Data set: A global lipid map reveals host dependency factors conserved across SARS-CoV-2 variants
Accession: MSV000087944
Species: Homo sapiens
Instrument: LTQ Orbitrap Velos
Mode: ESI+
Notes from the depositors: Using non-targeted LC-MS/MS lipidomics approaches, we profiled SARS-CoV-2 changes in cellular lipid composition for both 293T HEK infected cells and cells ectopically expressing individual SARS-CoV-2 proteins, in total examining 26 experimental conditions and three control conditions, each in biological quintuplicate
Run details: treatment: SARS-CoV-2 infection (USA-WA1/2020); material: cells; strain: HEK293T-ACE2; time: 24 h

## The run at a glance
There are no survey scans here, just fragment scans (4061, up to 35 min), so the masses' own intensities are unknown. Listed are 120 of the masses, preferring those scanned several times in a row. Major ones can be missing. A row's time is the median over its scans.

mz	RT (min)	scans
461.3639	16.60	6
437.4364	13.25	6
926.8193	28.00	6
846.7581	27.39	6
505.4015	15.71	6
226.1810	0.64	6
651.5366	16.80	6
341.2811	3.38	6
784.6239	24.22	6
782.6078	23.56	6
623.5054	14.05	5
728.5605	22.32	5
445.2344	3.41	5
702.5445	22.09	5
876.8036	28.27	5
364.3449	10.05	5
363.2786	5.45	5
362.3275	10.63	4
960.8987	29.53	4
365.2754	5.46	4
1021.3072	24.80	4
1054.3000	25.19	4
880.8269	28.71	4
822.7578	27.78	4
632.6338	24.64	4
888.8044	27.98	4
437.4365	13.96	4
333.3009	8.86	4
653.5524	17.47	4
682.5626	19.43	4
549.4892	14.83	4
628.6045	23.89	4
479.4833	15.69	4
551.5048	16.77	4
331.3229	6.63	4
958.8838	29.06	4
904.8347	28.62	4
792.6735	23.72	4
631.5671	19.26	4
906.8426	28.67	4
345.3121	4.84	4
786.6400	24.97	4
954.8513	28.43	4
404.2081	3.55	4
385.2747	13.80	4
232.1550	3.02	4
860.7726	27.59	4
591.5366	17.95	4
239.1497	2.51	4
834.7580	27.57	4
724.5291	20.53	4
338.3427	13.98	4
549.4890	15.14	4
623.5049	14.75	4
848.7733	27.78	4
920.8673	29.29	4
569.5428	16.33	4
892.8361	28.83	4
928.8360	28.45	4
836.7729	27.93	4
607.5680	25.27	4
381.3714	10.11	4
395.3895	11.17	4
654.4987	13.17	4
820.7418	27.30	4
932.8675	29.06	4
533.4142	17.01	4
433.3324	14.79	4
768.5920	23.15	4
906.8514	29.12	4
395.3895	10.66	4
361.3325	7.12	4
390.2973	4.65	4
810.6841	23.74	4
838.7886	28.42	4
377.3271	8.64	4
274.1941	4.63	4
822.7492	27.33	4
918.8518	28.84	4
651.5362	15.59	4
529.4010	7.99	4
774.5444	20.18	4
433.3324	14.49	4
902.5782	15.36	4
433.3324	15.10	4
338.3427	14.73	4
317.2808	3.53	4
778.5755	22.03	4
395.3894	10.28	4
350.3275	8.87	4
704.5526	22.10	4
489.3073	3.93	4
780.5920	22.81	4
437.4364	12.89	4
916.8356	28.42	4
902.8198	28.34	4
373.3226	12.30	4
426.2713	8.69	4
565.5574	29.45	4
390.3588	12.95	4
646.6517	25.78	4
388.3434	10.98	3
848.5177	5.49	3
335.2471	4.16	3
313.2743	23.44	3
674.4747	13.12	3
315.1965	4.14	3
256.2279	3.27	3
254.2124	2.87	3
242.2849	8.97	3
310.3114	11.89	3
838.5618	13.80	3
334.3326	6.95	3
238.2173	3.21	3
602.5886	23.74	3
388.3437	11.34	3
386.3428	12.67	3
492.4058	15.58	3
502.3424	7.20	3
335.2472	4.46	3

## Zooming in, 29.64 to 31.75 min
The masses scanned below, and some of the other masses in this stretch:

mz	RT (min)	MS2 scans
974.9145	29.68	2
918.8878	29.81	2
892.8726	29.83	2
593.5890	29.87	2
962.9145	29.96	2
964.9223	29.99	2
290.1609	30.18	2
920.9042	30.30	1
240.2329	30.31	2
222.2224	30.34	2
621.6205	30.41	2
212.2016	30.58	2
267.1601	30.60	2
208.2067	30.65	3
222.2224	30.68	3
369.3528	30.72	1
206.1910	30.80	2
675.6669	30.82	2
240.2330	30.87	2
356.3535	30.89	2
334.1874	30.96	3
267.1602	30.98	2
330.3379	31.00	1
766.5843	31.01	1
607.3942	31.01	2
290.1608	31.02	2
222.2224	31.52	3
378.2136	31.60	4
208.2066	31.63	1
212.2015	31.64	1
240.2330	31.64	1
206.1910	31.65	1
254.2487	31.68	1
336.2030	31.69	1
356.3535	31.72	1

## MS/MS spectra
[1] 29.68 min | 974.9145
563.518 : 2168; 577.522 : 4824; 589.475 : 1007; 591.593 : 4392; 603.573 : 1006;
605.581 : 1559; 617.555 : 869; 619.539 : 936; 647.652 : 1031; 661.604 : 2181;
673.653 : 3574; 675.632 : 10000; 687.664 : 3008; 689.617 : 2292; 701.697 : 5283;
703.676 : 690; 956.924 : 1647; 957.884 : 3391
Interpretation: The ion is C62H120NO6+.

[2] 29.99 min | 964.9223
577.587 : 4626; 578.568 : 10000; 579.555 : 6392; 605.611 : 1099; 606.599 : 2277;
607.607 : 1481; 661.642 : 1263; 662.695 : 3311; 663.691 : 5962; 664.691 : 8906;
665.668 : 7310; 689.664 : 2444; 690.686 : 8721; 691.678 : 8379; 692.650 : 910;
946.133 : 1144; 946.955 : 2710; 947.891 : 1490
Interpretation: The ion is C61H120NO6+. What was isolated is the M+2 isotope of that ion.

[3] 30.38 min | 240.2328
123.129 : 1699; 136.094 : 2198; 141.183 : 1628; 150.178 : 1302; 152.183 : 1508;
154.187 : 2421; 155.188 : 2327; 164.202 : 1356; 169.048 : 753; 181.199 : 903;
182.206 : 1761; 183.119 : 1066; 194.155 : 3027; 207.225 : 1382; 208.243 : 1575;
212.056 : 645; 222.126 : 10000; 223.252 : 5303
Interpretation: Tentative composition C15H30NO+. Much of the strong signal is not assigned to this ion.

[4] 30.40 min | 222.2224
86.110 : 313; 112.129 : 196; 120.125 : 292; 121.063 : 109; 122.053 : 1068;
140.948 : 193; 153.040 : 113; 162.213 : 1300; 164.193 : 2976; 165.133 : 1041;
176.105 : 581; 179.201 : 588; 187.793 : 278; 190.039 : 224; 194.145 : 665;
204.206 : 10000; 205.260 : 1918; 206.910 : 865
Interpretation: Tentative composition C15H28N+. This scan alone may not settle the call. Much of the strong signal is not assigned to this ion.

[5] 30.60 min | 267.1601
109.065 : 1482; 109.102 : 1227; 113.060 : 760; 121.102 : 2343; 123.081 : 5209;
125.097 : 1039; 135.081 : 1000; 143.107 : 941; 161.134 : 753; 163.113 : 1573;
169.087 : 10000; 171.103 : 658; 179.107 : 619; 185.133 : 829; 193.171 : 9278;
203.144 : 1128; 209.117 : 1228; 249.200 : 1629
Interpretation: Likely formula C15H22O4 ([M+H]+, ion C15H23O4+). Confidence 0.86.
Annotated peaks: 109.065: C7H9O+; 109.102: C8H13+; 113.060: C6H9O2+; 121.102: C9H13+; 123.081: C8H11O+; 125.097: C8H13O+; 135.081: C9H11O+; 143.107: C8H15O2+; 161.134: C12H17+; 163.113: C11H15O+; 169.087: C9H13O3+ (loss of C6H10O); 171.103: C9H15O3+ (loss of C6H8O); 179.107: C11H15O2+ (loss of C4H8O2); 185.133: C14H17+; 203.144: C14H19O+ (loss of CH2O2 + H2O); 209.117: C12H17O3+ (loss of C3H6O)

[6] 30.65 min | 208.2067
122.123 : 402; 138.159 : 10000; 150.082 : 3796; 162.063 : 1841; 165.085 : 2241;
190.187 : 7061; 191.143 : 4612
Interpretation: Tentative composition C14H26N+. Much of the strong signal is not assigned to this ion.

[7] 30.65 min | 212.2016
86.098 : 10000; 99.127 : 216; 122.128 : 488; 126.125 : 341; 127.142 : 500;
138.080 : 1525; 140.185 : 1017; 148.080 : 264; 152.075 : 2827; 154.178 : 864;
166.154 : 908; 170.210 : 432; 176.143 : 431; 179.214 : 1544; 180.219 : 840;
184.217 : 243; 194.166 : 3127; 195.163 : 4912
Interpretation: Tentative composition C13H26NO+.

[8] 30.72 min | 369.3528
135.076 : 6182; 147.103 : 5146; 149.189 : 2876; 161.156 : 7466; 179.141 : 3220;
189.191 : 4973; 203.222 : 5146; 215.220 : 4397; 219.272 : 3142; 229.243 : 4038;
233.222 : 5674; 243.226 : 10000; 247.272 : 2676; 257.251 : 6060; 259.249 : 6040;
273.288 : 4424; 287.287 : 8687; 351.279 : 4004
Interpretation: The ion is C27H45+. This scan alone may not settle the call. Much of the strong signal is not assigned to this ion.

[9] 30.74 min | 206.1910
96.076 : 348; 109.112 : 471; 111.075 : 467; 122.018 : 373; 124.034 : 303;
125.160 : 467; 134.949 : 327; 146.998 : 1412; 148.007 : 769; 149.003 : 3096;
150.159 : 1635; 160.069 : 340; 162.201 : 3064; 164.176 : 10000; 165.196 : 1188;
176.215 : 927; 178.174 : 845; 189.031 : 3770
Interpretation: Tentative composition C14H24N+. This scan alone may not settle the call. Much of the strong signal is not assigned to this ion.

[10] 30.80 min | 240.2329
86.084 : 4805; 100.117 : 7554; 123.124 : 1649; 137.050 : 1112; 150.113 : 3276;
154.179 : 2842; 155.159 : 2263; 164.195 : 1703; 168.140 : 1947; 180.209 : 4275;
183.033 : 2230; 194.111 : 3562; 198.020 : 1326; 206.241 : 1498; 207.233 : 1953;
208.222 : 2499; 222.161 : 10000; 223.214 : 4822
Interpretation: Tentative composition C15H30NO+. Much of the strong signal is not assigned to this ion.

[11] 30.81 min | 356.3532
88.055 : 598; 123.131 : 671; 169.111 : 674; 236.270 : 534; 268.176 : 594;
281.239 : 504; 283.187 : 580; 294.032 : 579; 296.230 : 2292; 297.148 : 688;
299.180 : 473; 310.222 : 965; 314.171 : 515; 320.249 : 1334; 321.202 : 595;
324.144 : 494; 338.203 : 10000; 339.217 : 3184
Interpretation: Tentative composition C22H46NO2+. Much of the strong signal is not assigned to this ion.

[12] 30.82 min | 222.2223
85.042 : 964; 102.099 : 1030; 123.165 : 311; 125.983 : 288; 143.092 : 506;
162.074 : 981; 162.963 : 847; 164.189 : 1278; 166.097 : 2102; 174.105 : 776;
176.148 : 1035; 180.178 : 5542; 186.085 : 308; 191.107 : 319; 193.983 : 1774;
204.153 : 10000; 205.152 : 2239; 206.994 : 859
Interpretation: Tentative composition C15H28N+. This scan alone may not settle the call. Much of the strong signal is not assigned to this ion.

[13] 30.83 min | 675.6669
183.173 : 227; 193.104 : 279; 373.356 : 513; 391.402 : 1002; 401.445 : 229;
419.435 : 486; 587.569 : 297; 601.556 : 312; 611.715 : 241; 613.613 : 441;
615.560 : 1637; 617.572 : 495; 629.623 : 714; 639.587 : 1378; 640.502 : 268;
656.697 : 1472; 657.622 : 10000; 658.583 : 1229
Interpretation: Reads as inorganic or metal-containing ion. Confidence 0.65.

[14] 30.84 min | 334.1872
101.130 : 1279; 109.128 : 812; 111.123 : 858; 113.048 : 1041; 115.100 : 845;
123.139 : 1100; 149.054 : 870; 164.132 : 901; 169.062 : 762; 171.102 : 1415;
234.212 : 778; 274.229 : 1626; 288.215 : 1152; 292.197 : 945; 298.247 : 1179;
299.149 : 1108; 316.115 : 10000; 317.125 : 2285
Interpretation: Precursor loses H2O + NH3 to 299.149. Low-mass fragments fit 171.102 C9H15O3+.

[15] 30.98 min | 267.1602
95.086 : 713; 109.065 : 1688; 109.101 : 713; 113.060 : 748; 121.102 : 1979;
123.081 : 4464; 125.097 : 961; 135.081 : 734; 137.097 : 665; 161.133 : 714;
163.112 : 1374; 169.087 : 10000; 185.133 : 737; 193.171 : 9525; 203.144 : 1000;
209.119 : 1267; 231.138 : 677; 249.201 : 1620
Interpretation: Likely formula C15H22O4 ([M+H]+, ion C15H23O4+). Confidence 0.86.
Annotated peaks: 95.086: C7H11+; 109.065: C7H9O+; 109.101: C8H13+; 113.060: C6H9O2+; 121.102: C9H13+; 123.081: C8H11O+; 125.097: C8H13O+; 135.081: C9H11O+; 137.097: C9H13O+; 161.133: C12H17+; 163.112: C11H15O+; 169.087: C9H13O3+ (loss of C6H10O); 185.133: C14H17+; 203.144: C14H19O+ (loss of CH2O2 + H2O); 209.119: C12H17O3+ (loss of C3H6O)

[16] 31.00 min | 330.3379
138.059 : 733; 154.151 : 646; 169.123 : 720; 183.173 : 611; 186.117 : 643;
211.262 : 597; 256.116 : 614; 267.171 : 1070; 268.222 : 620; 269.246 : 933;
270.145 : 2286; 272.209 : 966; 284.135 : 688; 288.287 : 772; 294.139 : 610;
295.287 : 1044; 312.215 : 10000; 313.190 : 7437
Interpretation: Tentative composition C20H44NO2+. Much of the strong signal is not assigned to this ion.

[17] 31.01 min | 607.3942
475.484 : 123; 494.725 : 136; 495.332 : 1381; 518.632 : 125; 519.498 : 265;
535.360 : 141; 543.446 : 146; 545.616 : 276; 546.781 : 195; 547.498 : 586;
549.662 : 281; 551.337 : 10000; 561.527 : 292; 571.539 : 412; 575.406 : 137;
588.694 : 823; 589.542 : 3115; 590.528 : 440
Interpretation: Tentative composition C38H56O4P+. This scan alone may not settle the call. Much of the strong signal is not assigned to this ion.

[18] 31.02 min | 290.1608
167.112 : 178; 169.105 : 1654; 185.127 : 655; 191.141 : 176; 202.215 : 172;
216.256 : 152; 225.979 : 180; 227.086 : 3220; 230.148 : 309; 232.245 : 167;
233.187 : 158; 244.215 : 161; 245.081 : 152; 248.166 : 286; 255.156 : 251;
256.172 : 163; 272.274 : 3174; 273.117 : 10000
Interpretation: The ion is C13H24NO6+. This scan alone may not settle the call. Much of the strong signal is not assigned to this ion.

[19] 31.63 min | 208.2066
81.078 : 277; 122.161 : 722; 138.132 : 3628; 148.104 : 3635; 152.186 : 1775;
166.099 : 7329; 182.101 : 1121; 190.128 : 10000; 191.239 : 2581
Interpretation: The ion is C14H26N+. This scan alone may not settle the call. Much of the strong signal is not assigned to this ion.

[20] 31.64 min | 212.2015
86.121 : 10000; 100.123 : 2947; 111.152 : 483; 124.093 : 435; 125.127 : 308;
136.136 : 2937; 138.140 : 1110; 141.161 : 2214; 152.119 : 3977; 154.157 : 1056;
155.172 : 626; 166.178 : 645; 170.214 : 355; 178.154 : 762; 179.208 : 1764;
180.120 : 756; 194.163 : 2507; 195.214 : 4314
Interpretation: Tentative composition C13H26NO+. Much of the strong signal is not assigned to this ion.

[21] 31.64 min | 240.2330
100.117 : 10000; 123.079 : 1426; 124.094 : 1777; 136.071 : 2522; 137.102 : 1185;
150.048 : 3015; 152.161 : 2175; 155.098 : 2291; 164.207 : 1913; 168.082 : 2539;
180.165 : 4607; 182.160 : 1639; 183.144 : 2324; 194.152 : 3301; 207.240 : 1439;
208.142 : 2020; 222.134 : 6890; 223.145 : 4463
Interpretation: Tentative composition C15H30NO+. Much of the strong signal is not assigned to this ion.

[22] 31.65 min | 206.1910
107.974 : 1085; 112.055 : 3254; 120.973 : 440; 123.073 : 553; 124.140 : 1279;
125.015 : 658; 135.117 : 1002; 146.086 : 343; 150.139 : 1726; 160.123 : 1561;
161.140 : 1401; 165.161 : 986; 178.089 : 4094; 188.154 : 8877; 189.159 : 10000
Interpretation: Low-mass fragments fit 135.117 C10H15+.

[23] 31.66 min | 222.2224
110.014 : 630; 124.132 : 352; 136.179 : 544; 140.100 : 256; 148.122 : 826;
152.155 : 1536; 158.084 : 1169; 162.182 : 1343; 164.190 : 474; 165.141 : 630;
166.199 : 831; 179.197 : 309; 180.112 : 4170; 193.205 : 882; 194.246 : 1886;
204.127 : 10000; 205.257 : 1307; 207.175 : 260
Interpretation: Tentative composition C15H28N+. This scan alone may not settle the call. Much of the strong signal is not assigned to this ion.

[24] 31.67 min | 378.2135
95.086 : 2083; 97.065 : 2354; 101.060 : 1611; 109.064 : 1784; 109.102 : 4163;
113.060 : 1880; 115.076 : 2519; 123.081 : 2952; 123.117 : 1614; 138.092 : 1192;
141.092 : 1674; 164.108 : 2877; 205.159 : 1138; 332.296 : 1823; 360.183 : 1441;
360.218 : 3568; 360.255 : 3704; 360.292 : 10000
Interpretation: Low-mass fragments fit 164.108 C10H14NO+, 141.092 C8H13O2+, 138.092 C8H12NO+, 123.117 C9H15+, 123.081 C8H11O+, 115.076 C6H11O2+, 109.102 C8H13+, 101.060 C5H9O2+, 95.086 C7H11+.

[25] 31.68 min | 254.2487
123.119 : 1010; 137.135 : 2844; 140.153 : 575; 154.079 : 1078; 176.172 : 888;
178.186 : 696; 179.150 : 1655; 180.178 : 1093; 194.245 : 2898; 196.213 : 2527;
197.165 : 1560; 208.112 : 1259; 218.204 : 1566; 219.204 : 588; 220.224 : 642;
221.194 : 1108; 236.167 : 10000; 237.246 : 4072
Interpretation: Tentative composition C16H32NO+. Much of the strong signal is not assigned to this ion.

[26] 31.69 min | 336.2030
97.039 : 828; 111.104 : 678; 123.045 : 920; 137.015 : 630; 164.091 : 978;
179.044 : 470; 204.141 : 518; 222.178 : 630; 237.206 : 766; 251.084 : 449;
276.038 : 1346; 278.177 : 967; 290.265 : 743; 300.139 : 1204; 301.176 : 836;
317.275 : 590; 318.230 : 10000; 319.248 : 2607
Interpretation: Low-mass fragments fit 123.045 C7H7O2+, 97.039 C4H5N2O+.

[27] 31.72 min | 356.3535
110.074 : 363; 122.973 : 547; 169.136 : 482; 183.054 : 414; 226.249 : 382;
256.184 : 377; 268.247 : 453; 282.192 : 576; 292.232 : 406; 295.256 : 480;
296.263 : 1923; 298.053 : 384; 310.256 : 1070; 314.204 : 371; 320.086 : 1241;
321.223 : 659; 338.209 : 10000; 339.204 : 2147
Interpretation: Tentative composition C22H46NO2+. Much of the strong signal is not assigned to this ion.

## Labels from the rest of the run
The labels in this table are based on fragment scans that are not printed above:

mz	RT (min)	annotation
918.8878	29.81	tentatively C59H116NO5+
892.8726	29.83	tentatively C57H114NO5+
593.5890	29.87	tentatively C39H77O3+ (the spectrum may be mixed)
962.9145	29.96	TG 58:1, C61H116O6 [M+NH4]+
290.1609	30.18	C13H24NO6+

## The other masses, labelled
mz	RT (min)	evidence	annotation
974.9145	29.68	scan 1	probably C62H120NO6+
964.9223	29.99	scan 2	perhaps an isotope peak of C61H120NO6+
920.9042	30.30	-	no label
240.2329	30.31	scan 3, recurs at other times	tentatively C15H30NO+ (the spectrum may be mixed) (perhaps background, or a peak's tail)
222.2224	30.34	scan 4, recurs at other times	tentatively C15H28N+ (the spectrum may be mixed) (perhaps background, or a peak's tail)
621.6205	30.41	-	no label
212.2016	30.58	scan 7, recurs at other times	tentatively C13H26NO+ (perhaps background, or a peak's tail)
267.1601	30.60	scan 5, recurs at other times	probably C15H22O4 [M+H]+ (perhaps background, or a peak's tail)
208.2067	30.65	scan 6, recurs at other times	tentatively C14H26N+ (the spectrum may be mixed) (perhaps background, or a peak's tail)
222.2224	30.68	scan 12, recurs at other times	tentatively C15H28N+ (the spectrum may be mixed) (perhaps background, or a peak's tail)
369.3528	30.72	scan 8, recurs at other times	probably C27H45+ (the spectrum may be mixed) (perhaps background, or a peak's tail)
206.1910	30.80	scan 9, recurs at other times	tentatively C14H24N+ (the spectrum may be mixed) (perhaps background, or a peak's tail)
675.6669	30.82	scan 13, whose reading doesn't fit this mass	no label
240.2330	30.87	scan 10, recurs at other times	tentatively C15H30NO+ (the spectrum may be mixed) (perhaps background, or a peak's tail)
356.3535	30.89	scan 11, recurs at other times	tentatively C22H46NO2+ (the spectrum may be mixed) (perhaps background, or a peak's tail)
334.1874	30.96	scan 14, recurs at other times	no label (perhaps background, or a peak's tail)
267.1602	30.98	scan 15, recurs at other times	probably C15H22O4 [M+H]+ (perhaps background, or a peak's tail)
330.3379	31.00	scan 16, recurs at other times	tentatively C20H44NO2+ (the spectrum may be mixed) (perhaps background, or a peak's tail)
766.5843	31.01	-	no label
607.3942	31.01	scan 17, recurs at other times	tentatively C38H56O4P+ (the spectrum may be mixed) (perhaps background, or a peak's tail)
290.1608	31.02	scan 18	probably C13H24NO6+ (the spectrum may be mixed)
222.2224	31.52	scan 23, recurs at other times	tentatively C15H28N+ (the spectrum may be mixed) (perhaps background, or a peak's tail)
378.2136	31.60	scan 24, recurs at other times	no label (perhaps background, or a peak's tail)
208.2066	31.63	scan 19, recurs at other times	probably C14H26N+ (the spectrum may be mixed) (perhaps background, or a peak's tail)
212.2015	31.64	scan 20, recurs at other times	tentatively C13H26NO+ (the spectrum may be mixed) (perhaps background, or a peak's tail)
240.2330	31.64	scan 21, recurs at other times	tentatively C15H30NO+ (the spectrum may be mixed) (perhaps background, or a peak's tail)
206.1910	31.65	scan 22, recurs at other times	no label (perhaps background, or a peak's tail)
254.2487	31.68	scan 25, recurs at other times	tentatively C16H32NO+ (the spectrum may be mixed) (perhaps background, or a peak's tail)
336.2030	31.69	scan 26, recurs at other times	no label (perhaps background, or a peak's tail)
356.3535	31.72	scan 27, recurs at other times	tentatively C22H46NO2+ (the spectrum may be mixed) (perhaps background, or a peak's tail)